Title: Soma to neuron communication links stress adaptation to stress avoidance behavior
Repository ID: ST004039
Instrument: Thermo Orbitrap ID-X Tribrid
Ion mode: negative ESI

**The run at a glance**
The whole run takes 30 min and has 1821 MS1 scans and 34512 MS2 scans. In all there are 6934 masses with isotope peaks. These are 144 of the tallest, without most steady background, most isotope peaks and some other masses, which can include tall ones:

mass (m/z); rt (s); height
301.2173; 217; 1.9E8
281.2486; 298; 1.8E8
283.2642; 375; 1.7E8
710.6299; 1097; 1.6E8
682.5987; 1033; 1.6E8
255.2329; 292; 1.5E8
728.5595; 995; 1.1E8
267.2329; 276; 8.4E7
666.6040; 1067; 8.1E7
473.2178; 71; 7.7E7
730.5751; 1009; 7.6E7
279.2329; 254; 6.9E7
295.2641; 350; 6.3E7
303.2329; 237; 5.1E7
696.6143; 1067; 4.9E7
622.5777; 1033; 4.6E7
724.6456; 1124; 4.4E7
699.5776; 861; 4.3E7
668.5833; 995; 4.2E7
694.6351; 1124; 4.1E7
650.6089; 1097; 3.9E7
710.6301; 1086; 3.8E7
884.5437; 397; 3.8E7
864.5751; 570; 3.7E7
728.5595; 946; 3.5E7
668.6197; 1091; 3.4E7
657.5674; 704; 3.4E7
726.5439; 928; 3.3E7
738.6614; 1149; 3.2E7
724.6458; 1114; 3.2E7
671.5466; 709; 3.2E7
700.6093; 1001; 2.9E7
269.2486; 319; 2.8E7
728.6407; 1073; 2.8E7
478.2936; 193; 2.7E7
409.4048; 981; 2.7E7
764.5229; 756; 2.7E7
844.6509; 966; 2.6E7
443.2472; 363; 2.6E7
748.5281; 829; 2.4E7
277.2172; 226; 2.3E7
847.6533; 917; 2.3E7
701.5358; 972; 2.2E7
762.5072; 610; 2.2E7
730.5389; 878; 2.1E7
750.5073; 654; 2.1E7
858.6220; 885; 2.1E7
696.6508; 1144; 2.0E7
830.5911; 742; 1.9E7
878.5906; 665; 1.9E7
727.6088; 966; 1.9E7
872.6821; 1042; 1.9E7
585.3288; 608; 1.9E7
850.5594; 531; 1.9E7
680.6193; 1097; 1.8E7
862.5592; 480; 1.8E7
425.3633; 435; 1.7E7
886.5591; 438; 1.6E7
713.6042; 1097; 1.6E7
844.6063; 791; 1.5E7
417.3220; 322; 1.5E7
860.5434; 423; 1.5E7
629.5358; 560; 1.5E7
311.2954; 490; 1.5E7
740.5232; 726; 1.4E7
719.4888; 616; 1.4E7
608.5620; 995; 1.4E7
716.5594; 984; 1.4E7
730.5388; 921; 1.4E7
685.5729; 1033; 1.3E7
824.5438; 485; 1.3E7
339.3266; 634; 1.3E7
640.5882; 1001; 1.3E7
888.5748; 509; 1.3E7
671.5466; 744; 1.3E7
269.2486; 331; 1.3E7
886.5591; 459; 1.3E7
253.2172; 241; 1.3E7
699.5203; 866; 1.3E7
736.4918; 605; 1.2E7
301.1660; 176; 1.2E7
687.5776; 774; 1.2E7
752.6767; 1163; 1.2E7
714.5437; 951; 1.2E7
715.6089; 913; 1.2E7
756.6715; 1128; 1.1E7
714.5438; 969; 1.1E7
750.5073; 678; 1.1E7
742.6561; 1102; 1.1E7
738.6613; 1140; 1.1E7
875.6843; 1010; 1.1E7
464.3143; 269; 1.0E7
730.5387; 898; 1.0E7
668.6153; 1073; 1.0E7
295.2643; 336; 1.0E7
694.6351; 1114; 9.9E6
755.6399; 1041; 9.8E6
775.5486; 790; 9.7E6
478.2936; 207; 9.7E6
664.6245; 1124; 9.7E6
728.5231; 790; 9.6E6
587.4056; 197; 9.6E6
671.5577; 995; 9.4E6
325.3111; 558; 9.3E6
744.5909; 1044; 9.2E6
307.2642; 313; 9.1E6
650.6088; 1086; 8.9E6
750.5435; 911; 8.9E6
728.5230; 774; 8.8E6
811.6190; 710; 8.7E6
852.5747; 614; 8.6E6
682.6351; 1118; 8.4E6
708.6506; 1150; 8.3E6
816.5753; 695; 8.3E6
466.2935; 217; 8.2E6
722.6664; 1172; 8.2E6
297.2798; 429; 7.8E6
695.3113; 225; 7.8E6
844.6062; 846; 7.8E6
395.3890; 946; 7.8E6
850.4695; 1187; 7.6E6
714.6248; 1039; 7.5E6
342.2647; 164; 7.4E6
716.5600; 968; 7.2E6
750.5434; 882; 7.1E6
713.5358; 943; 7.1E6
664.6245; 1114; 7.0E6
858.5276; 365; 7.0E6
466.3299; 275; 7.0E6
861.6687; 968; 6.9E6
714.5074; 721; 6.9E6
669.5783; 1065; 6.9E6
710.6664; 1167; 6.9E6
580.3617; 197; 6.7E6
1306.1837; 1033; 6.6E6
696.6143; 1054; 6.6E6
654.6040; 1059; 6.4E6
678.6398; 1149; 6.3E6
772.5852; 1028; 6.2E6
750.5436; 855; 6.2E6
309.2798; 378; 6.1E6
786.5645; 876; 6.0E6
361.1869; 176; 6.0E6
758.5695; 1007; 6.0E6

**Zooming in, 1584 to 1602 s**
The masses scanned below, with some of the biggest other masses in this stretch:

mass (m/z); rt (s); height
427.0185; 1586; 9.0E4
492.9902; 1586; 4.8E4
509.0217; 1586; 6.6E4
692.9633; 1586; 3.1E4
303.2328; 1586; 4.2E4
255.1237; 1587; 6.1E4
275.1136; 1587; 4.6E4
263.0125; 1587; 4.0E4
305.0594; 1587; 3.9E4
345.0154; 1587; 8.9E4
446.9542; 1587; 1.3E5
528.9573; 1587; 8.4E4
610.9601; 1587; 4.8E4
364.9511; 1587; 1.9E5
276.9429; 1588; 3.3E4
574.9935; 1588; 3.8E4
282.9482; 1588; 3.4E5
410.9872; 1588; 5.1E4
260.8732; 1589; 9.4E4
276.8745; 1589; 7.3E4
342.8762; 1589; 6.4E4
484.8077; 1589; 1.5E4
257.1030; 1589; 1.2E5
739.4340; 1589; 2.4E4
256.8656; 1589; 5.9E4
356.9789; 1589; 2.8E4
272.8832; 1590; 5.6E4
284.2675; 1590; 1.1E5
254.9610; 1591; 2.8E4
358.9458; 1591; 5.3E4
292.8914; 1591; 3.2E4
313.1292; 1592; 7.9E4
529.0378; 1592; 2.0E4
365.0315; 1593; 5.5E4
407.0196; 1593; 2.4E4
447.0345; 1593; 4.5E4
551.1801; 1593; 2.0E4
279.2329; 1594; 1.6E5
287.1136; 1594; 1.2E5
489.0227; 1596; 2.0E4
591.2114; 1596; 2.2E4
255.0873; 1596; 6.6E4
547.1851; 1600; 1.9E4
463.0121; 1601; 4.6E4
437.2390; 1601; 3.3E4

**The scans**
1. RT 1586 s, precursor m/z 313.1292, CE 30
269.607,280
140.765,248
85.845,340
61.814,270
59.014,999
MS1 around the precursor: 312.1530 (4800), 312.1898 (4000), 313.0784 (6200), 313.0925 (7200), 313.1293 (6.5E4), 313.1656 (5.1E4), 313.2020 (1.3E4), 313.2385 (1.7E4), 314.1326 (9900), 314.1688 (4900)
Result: Ion formula probably C15H21O7-. A better scan would help confirm this. Much of the strong signal is not assigned to this ion. The spectrum may be mixed.

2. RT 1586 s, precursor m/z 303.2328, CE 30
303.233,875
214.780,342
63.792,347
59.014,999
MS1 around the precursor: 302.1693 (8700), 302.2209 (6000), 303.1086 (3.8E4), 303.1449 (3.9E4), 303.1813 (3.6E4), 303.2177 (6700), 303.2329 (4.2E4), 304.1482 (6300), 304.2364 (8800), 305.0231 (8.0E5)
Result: Composition C20H31O2-; not identified further. A better scan would help confirm this. (p = 0.93) The spectrum may be mixed.
Peak formulas, by exact mass:
  303.233 = C20H31O2- precursor
  59.014 = C2H3O2-

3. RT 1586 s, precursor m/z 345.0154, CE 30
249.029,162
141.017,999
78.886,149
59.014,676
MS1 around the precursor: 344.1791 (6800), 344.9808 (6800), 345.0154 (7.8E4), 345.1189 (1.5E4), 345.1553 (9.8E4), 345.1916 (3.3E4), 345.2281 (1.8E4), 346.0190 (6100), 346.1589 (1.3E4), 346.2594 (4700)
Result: Likely salt cluster ion: C8H13O9Na4-. A better scan would help confirm this. (p = 0.80) The spectrum may be mixed.

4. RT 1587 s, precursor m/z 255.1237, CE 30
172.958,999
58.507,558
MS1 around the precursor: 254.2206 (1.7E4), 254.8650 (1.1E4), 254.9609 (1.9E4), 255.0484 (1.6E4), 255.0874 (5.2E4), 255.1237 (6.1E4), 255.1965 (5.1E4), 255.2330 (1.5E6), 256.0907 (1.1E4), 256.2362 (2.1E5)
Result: Ion formula probably C13H19O5-. A better scan would help confirm this. The spectrum may be mixed.

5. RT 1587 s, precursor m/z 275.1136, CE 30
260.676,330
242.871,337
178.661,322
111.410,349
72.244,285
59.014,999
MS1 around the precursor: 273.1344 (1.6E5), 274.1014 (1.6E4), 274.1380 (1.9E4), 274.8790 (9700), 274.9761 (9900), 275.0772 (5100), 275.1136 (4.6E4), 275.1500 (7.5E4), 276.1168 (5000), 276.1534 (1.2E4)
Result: Ion formula probably C12H19O7-. A better scan would help confirm this. The spectrum may be mixed.

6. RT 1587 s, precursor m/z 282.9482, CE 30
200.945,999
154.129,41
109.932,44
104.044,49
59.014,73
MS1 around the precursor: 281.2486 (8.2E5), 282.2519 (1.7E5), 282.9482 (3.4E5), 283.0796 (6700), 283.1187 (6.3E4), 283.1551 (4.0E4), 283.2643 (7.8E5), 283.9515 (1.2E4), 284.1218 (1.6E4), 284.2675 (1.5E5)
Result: Likely inorganic or metal-containing ion. (p = 0.65) The spectrum may be mixed.

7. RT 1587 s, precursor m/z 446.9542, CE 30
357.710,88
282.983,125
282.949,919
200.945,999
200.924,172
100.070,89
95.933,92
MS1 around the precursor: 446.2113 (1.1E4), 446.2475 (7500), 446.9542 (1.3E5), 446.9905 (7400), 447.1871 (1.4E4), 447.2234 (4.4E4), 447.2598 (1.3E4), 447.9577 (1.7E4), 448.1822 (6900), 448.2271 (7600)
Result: Likely inorganic or metal-containing ion. (p = 0.80)

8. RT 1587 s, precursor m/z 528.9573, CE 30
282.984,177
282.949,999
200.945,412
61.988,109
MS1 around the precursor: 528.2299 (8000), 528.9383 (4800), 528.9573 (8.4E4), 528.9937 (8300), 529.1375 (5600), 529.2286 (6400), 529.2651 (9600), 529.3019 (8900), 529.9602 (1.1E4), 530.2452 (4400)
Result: Likely inorganic or metal-containing ion. (p = 0.80)

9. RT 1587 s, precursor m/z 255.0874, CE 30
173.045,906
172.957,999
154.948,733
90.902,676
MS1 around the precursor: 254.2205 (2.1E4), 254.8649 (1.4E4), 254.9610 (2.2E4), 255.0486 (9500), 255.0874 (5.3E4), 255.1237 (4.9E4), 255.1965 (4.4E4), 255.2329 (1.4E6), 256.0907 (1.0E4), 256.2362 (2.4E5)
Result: Ion formula probably C12H15O6-. A better scan would help confirm this. The spectrum may be mixed.

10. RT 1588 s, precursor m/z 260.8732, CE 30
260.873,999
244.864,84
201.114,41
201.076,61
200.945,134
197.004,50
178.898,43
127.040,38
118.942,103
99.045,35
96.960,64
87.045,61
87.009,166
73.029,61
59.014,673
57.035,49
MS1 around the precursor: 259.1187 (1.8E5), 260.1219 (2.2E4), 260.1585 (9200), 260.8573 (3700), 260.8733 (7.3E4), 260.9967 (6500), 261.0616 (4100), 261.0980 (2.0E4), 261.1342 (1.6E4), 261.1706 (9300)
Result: Not annotated. The spectrum may be mixed.

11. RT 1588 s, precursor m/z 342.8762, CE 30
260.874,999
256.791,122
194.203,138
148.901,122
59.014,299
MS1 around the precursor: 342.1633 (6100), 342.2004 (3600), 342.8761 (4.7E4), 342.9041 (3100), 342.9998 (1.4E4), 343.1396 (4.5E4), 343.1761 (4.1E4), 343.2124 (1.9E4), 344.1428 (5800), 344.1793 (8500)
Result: Likely inorganic or metal-containing ion. (p = 0.65) The spectrum may be mixed.

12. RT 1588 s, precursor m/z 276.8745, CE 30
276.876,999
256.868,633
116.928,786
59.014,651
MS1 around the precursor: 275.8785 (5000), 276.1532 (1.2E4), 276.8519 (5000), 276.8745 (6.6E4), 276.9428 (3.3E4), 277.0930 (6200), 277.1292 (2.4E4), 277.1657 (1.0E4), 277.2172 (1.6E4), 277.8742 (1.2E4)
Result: Likely inorganic or metal-containing ion. (p = 0.80) The spectrum may be mixed.

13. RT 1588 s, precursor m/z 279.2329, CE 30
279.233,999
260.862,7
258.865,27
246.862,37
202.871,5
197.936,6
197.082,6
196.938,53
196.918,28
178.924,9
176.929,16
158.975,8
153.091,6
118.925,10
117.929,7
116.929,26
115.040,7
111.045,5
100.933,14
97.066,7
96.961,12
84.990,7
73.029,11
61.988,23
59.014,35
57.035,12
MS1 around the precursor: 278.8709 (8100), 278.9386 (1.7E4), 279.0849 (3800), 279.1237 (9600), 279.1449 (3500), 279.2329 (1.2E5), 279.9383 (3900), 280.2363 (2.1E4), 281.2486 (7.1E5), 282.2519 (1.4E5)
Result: Composition C18H31O2-; not identified further. A better scan would help confirm this.

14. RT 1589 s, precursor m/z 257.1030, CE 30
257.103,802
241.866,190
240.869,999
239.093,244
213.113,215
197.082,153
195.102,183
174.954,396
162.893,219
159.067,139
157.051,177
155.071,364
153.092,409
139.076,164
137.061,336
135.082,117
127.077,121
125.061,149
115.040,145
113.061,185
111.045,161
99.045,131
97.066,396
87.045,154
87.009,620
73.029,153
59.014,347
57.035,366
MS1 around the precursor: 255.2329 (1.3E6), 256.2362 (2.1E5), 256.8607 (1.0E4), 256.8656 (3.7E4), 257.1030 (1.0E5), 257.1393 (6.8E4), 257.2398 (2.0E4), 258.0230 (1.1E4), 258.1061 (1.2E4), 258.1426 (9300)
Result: Composition C12H17O6-; not identified further. (p = 1.00) The spectrum may be mixed.
Peak formulas, by exact mass:
  257.103 = C12H17O6- precursor
  239.093 = C12H15O5- (H2O lost)
  213.113 = C11H17O4- (CO2 lost)
  197.082 = C10H13O4- (C2H4O2 lost)
  195.102 = C11H15O3- (CH2O3 lost)
  159.067 = C7H11O4- (C5H6O2 lost)
  157.051 = C7H9O4-
  155.071 = C8H11O3-
  153.092 = C9H13O2-
  139.076 = C8H11O2-
  137.061 = C8H9O2-
  135.082 = C9H11O-
  127.077 = C7H11O2-
  125.061 = C7H9O2-
  115.040 = C5H7O3-
  113.061 = C6H9O2-
  111.045 = C6H7O2-
  99.045 = C5H7O2-
  97.066 = C6H9O-
  87.045 = C4H7O2-
  87.009 = C3H3O3-
  73.029 = C3H5O2-
  59.014 = C2H3O2-
  57.035 = C3H5O-

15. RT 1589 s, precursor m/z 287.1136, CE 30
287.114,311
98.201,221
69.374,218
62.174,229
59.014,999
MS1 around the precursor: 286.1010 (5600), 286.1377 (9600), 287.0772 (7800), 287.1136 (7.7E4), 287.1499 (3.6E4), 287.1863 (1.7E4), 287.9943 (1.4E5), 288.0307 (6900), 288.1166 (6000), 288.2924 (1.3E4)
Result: Composition C13H19O7-; not identified further. A better scan would help confirm this. (p = 0.94).
Peak formulas, by exact mass:
  287.114 = C13H19O7- precursor
  59.014 = C2H3O2-

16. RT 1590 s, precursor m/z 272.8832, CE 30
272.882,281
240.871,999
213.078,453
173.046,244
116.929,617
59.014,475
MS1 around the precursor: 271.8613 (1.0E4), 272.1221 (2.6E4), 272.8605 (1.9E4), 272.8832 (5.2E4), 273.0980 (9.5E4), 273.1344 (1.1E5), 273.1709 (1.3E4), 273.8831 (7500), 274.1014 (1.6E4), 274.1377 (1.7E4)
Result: Unknown. The spectrum may be mixed.

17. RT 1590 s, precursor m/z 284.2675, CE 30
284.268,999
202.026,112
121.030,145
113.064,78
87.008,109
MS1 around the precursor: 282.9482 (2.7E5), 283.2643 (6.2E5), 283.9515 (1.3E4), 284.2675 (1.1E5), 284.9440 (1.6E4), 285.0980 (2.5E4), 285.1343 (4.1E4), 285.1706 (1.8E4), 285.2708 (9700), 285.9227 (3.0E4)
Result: Ion formula probably C18H35O2-. What was isolated is the M+1 isotope of that ion.

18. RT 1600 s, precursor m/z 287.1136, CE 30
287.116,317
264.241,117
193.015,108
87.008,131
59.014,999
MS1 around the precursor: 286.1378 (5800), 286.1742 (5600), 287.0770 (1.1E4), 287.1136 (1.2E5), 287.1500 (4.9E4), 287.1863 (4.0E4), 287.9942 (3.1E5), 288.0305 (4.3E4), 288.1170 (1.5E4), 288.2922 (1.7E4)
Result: Composition C13H19O7-; not identified further. (p = 0.96).
Peak formulas, by exact mass:
  287.116 = C13H19O7- precursor
  87.008 = C3H3O3-
  59.014 = C2H3O2-

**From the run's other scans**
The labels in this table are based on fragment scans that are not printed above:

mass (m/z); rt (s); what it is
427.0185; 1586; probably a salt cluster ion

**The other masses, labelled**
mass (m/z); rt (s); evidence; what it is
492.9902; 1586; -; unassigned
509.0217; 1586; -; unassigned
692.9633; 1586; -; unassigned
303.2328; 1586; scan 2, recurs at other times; probably C20H31O2- (the spectrum may be mixed) (perhaps background, or a peak's tail)
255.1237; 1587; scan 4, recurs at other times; tentatively C13H19O5- (the spectrum may be mixed) (perhaps background, or a peak's tail)
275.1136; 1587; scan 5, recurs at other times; tentatively C12H19O7- (the spectrum may be mixed) (perhaps background, or a peak's tail)
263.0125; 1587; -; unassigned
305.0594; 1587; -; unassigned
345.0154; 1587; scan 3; probably a salt cluster ion
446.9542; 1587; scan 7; probably an inorganic or metal-containing ion
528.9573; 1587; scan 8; probably an inorganic or metal-containing ion
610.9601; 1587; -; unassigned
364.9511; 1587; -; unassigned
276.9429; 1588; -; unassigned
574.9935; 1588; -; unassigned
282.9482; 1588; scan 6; probably an inorganic or metal-containing ion
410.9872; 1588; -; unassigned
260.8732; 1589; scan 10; unassigned
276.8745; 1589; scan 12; probably an inorganic or metal-containing ion
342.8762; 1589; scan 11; probably an inorganic or metal-containing ion
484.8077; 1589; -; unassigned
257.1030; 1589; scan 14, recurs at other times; C12H17O6- (the spectrum may be mixed) (perhaps background, or a peak's tail)
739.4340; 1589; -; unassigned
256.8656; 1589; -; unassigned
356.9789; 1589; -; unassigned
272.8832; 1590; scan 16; unassigned
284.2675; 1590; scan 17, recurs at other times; perhaps an isotope peak of C18H35O2- (perhaps background, or a peak's tail)
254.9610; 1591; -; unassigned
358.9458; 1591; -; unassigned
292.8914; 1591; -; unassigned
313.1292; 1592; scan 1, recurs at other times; tentatively C15H21O7- (the spectrum may be mixed) (perhaps background, or a peak's tail)
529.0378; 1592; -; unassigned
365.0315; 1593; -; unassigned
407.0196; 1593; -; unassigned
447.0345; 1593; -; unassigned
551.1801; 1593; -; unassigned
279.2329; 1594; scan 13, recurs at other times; probably C18H31O2- (perhaps background, or a peak's tail)
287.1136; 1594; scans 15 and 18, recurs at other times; probably C13H19O7- (perhaps background, or a peak's tail)
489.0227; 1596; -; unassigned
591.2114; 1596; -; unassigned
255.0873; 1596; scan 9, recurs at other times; tentatively C12H15O6- (the spectrum may be mixed) (perhaps background, or a peak's tail)
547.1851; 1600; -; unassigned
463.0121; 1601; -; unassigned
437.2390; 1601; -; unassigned